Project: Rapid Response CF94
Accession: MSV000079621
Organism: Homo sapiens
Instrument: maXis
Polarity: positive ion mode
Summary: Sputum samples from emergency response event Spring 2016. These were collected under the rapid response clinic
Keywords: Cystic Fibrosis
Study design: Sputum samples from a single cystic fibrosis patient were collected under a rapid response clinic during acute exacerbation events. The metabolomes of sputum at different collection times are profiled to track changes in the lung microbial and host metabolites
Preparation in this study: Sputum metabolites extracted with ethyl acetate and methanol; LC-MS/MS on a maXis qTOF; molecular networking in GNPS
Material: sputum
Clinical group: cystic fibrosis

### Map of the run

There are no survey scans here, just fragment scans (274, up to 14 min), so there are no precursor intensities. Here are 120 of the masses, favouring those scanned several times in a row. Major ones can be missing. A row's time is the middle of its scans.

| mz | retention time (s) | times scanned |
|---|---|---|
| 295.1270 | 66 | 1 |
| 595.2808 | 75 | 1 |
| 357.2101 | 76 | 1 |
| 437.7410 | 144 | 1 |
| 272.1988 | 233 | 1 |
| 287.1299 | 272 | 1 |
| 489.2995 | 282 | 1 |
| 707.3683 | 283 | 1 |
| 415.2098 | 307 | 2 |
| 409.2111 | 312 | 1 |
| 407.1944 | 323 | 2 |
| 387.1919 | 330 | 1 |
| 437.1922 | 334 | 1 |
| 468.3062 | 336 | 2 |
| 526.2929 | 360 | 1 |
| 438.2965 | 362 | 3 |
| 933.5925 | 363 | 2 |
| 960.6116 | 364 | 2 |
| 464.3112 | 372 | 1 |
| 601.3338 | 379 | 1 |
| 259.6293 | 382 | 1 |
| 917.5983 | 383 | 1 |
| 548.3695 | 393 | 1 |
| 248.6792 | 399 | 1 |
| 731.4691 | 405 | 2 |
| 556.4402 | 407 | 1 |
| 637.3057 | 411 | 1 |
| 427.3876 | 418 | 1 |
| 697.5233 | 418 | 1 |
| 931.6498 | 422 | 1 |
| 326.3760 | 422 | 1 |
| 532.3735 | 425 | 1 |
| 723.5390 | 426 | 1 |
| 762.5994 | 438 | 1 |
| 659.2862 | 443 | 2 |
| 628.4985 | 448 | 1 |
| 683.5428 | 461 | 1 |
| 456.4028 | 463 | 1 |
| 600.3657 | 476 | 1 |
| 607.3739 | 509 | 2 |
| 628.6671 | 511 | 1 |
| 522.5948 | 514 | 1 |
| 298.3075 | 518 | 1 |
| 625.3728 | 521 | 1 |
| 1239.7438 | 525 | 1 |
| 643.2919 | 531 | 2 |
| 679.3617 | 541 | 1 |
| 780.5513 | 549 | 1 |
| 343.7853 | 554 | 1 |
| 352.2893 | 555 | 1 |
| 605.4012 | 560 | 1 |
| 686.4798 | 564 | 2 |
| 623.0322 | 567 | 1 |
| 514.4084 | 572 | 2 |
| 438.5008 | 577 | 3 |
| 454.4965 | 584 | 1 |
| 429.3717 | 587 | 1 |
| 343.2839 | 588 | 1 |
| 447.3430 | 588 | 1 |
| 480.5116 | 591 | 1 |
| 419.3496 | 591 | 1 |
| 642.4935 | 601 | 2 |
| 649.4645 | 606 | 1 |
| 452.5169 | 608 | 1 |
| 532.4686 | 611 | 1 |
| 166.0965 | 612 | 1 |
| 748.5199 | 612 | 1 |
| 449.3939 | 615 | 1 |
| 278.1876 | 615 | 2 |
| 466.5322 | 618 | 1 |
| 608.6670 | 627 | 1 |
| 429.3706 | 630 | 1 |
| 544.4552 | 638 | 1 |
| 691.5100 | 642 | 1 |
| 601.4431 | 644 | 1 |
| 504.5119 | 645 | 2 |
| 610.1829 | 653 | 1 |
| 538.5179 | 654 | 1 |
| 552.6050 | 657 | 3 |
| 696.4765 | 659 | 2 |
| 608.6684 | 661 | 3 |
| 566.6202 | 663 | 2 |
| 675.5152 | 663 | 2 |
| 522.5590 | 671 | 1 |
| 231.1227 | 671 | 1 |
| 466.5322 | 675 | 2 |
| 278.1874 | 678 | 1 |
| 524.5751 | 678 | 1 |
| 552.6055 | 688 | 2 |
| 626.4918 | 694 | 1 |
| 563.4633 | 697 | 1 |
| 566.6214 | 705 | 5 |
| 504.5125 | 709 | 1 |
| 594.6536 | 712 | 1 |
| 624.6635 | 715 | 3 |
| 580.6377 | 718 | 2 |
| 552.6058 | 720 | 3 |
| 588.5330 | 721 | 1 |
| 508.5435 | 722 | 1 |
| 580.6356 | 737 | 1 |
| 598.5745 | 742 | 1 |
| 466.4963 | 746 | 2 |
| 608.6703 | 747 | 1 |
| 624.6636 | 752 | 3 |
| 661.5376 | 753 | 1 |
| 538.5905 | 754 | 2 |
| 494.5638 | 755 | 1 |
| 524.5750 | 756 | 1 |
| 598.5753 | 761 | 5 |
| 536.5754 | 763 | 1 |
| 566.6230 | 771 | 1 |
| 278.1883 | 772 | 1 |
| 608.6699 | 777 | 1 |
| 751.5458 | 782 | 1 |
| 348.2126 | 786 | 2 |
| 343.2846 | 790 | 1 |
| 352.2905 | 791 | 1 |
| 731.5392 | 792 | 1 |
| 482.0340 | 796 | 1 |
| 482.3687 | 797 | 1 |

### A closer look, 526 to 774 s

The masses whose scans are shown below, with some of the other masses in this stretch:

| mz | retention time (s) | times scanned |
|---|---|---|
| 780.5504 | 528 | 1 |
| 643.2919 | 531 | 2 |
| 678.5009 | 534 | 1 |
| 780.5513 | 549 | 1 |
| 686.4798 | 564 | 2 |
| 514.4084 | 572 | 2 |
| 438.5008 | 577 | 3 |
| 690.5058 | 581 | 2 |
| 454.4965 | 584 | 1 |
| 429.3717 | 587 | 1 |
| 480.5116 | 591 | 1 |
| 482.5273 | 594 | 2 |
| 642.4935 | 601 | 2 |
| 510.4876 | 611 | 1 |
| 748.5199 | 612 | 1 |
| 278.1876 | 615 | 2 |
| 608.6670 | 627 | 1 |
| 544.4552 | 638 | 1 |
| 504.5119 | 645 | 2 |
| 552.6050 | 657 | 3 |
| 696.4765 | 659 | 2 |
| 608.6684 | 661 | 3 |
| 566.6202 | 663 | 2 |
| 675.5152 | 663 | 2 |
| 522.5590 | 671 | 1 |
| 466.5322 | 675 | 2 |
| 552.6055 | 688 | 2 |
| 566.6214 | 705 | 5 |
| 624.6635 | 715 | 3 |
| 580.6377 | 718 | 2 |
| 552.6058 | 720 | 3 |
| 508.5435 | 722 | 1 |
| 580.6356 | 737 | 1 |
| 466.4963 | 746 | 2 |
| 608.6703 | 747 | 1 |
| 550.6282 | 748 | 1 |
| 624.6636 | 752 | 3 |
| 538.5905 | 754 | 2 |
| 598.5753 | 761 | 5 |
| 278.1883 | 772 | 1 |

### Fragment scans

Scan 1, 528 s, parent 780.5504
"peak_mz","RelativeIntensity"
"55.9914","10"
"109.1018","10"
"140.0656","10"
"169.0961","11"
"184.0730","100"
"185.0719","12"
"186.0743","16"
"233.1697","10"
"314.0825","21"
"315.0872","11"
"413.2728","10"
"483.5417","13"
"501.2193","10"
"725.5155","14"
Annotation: Tentatively the lipid PC 36:4;O (C44H80NO9P, [M+H-H2O]+).
Peaks: 109.1018 C8H13+; 184.0730 C5H15NO4P+; 725.5155 C44H72NO5P+•

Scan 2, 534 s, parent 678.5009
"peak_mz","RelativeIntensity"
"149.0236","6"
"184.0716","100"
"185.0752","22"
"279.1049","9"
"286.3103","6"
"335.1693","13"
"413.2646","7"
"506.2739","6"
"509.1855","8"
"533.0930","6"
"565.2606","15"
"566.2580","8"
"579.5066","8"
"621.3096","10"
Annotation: Best ion formula, uncertain: C36H73NO8P+.

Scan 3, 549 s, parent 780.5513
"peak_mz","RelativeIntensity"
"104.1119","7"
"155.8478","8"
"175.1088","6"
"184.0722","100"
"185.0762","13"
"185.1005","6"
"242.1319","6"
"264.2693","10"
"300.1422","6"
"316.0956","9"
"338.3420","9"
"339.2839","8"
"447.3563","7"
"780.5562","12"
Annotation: Best ion formula, uncertain: C44H79NO8P+. Likely class: Glycerophospholipids.
Peaks: 264.2693 C18H34N+; 338.3420 C22H44NO+; 780.5562 C44H79NO8P+ (precursor)

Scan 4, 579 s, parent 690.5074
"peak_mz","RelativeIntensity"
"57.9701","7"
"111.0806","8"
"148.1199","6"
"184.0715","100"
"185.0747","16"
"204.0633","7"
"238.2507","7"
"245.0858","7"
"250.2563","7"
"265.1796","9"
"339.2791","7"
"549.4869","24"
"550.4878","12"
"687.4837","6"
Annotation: Composition C37H73NO8P+; not identified further.

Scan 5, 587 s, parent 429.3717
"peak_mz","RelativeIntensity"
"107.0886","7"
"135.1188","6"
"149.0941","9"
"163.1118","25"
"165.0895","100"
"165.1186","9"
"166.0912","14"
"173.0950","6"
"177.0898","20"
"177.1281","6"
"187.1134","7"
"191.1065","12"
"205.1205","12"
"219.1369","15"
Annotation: Composition C29H49O2+; not identified further.

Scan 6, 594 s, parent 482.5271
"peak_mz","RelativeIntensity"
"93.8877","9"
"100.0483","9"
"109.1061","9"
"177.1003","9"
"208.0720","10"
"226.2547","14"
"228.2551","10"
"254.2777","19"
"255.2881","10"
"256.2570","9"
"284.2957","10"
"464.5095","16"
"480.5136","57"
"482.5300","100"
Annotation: Best ion formula, uncertain: C32H68NO+. This scan alone may not settle the call.

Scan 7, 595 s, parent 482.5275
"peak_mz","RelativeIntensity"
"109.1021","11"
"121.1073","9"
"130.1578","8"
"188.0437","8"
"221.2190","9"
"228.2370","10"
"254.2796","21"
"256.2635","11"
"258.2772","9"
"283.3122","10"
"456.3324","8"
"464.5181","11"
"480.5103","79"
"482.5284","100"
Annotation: Composition C32H68NO+; not identified further. This scan alone may not settle the call.

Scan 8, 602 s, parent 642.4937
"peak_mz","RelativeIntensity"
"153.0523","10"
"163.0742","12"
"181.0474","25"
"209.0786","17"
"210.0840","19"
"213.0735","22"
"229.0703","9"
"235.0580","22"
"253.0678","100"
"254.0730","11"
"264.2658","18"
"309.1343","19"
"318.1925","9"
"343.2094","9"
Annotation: Best ion formula, uncertain: C36H68NO8+. This scan alone may not settle the call. Some main peaks are unassigned, so the spectrum may be mixed.

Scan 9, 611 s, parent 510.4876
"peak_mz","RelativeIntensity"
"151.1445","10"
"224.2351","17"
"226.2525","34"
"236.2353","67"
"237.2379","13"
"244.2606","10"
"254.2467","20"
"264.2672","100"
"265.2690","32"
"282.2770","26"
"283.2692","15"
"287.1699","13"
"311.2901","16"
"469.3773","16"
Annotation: Best ion formula, uncertain: C32H64NO3+.

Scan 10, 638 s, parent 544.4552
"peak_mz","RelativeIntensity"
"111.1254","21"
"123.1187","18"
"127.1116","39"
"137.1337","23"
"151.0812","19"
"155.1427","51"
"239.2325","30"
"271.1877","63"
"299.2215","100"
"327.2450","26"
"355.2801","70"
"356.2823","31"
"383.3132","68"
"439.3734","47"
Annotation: Best ion formula, uncertain: C31H62NO6+.

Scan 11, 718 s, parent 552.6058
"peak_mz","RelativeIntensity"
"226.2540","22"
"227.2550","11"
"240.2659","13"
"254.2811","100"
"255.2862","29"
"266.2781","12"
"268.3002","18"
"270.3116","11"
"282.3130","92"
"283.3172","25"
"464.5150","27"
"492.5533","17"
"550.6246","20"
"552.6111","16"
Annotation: Best ion formula, uncertain: C37H78NO+. This scan alone may not settle the call. Some main peaks are unassigned, so the spectrum may be mixed.

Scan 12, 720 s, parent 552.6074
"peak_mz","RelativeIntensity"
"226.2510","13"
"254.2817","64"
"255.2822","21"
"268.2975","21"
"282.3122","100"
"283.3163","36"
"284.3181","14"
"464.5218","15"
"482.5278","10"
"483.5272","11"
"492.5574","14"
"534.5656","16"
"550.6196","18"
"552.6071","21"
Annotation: Composition C37H78NO+; not identified further. This scan alone may not settle the call. Some main peaks are unassigned, so the spectrum may be mixed.

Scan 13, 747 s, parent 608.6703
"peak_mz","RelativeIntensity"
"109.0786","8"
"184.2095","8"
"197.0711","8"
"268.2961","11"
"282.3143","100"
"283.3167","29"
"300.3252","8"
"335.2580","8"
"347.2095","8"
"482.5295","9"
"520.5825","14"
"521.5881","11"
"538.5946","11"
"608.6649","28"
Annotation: Best ion formula, uncertain: C41H86NO+.
Peaks: 282.3143 C19H40N+; 300.3252 C19H42NO+; 482.5295 C32H68NO+; 520.5825 C36H74N+; 538.5946 C36H76NO+; 608.6649 C41H86NO+ (precursor)

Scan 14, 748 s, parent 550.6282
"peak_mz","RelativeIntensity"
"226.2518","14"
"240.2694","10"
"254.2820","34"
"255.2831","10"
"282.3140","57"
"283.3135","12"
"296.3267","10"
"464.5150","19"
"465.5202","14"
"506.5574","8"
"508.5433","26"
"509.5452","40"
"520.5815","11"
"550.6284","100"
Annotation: Best ion formula, uncertain: C38H80N+.

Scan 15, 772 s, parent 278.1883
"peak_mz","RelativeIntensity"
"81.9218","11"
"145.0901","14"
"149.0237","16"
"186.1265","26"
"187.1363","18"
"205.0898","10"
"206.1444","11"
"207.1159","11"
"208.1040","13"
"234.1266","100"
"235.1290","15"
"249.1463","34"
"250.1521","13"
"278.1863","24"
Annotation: Best ion formula, uncertain: C20H24N+.

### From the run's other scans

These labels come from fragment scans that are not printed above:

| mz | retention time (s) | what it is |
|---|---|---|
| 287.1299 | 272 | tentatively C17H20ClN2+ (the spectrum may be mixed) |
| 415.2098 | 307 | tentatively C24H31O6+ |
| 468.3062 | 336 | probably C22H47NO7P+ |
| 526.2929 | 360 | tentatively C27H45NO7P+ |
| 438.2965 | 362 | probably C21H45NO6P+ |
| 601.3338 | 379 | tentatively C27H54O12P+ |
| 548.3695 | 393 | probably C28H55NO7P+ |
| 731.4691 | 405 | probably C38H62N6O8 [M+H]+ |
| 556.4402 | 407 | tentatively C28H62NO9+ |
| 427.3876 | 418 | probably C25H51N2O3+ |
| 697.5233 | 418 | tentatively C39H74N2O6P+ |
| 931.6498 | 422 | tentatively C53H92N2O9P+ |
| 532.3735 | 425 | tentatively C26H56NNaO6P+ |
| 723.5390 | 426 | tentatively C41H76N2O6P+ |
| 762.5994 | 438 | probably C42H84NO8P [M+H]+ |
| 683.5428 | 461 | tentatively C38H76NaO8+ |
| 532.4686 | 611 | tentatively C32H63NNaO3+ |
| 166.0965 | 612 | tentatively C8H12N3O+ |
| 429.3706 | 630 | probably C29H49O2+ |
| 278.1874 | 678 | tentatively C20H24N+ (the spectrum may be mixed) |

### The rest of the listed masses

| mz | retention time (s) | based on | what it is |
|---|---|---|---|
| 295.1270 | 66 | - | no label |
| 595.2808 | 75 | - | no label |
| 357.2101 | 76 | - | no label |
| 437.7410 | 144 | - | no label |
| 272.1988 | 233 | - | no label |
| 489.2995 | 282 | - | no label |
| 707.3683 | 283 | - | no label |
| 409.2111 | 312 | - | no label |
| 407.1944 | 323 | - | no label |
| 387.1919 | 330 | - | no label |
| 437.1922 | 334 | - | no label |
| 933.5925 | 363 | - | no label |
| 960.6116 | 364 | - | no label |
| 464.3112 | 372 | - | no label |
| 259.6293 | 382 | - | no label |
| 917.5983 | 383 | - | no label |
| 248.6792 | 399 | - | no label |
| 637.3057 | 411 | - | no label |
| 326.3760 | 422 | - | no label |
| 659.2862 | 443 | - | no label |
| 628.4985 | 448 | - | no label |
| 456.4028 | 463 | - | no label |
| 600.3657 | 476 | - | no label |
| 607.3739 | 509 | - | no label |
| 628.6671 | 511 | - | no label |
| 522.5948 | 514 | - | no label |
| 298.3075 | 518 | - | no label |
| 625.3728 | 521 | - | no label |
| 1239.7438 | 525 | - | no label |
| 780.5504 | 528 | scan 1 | tentatively PC 36:4;O, C44H80NO9P [M+H-H2O]+ |
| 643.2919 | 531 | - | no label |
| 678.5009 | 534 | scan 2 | tentatively C36H73NO8P+ |
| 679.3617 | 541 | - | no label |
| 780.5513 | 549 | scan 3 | tentatively C44H79NO8P+ |
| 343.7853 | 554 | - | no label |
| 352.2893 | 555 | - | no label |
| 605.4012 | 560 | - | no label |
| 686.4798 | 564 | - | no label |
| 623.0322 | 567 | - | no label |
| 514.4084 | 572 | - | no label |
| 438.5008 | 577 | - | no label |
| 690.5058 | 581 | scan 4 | probably C37H73NO8P+ |
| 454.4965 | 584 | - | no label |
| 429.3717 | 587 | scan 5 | probably C29H49O2+ |
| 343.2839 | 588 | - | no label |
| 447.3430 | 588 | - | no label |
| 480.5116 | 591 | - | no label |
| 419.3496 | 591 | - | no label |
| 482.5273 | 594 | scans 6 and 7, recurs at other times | tentatively C32H68NO+ (perhaps background, or a peak's tail) |
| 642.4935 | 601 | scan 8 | tentatively C36H68NO8+ (the spectrum may be mixed) |
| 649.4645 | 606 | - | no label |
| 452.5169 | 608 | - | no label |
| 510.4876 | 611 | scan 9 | tentatively C32H64NO3+ |
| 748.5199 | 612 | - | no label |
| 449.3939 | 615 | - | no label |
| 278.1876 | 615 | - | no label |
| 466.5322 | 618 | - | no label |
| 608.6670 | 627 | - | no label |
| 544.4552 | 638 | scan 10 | tentatively C31H62NO6+ |
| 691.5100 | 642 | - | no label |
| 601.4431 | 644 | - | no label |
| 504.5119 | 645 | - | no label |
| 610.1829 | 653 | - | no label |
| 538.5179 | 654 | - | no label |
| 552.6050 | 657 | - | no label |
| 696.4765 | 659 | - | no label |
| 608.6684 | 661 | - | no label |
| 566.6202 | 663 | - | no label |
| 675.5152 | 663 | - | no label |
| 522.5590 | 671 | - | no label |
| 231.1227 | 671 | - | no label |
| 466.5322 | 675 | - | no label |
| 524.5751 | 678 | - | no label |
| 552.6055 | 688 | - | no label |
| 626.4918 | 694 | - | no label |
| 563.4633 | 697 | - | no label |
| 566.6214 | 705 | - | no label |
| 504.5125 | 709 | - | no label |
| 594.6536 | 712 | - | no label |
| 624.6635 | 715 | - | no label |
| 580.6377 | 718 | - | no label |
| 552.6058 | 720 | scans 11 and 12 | tentatively C37H78NO+ (the spectrum may be mixed) |
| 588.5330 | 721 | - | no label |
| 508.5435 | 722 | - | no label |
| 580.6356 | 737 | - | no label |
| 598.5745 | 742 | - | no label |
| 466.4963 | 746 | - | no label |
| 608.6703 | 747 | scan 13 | tentatively C41H86NO+ |
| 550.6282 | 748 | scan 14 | tentatively C38H80N+ |
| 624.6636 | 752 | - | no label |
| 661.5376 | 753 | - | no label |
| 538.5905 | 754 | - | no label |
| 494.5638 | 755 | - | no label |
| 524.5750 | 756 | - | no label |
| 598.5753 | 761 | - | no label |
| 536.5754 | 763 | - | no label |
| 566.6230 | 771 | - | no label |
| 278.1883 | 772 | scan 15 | tentatively C20H24N+ |
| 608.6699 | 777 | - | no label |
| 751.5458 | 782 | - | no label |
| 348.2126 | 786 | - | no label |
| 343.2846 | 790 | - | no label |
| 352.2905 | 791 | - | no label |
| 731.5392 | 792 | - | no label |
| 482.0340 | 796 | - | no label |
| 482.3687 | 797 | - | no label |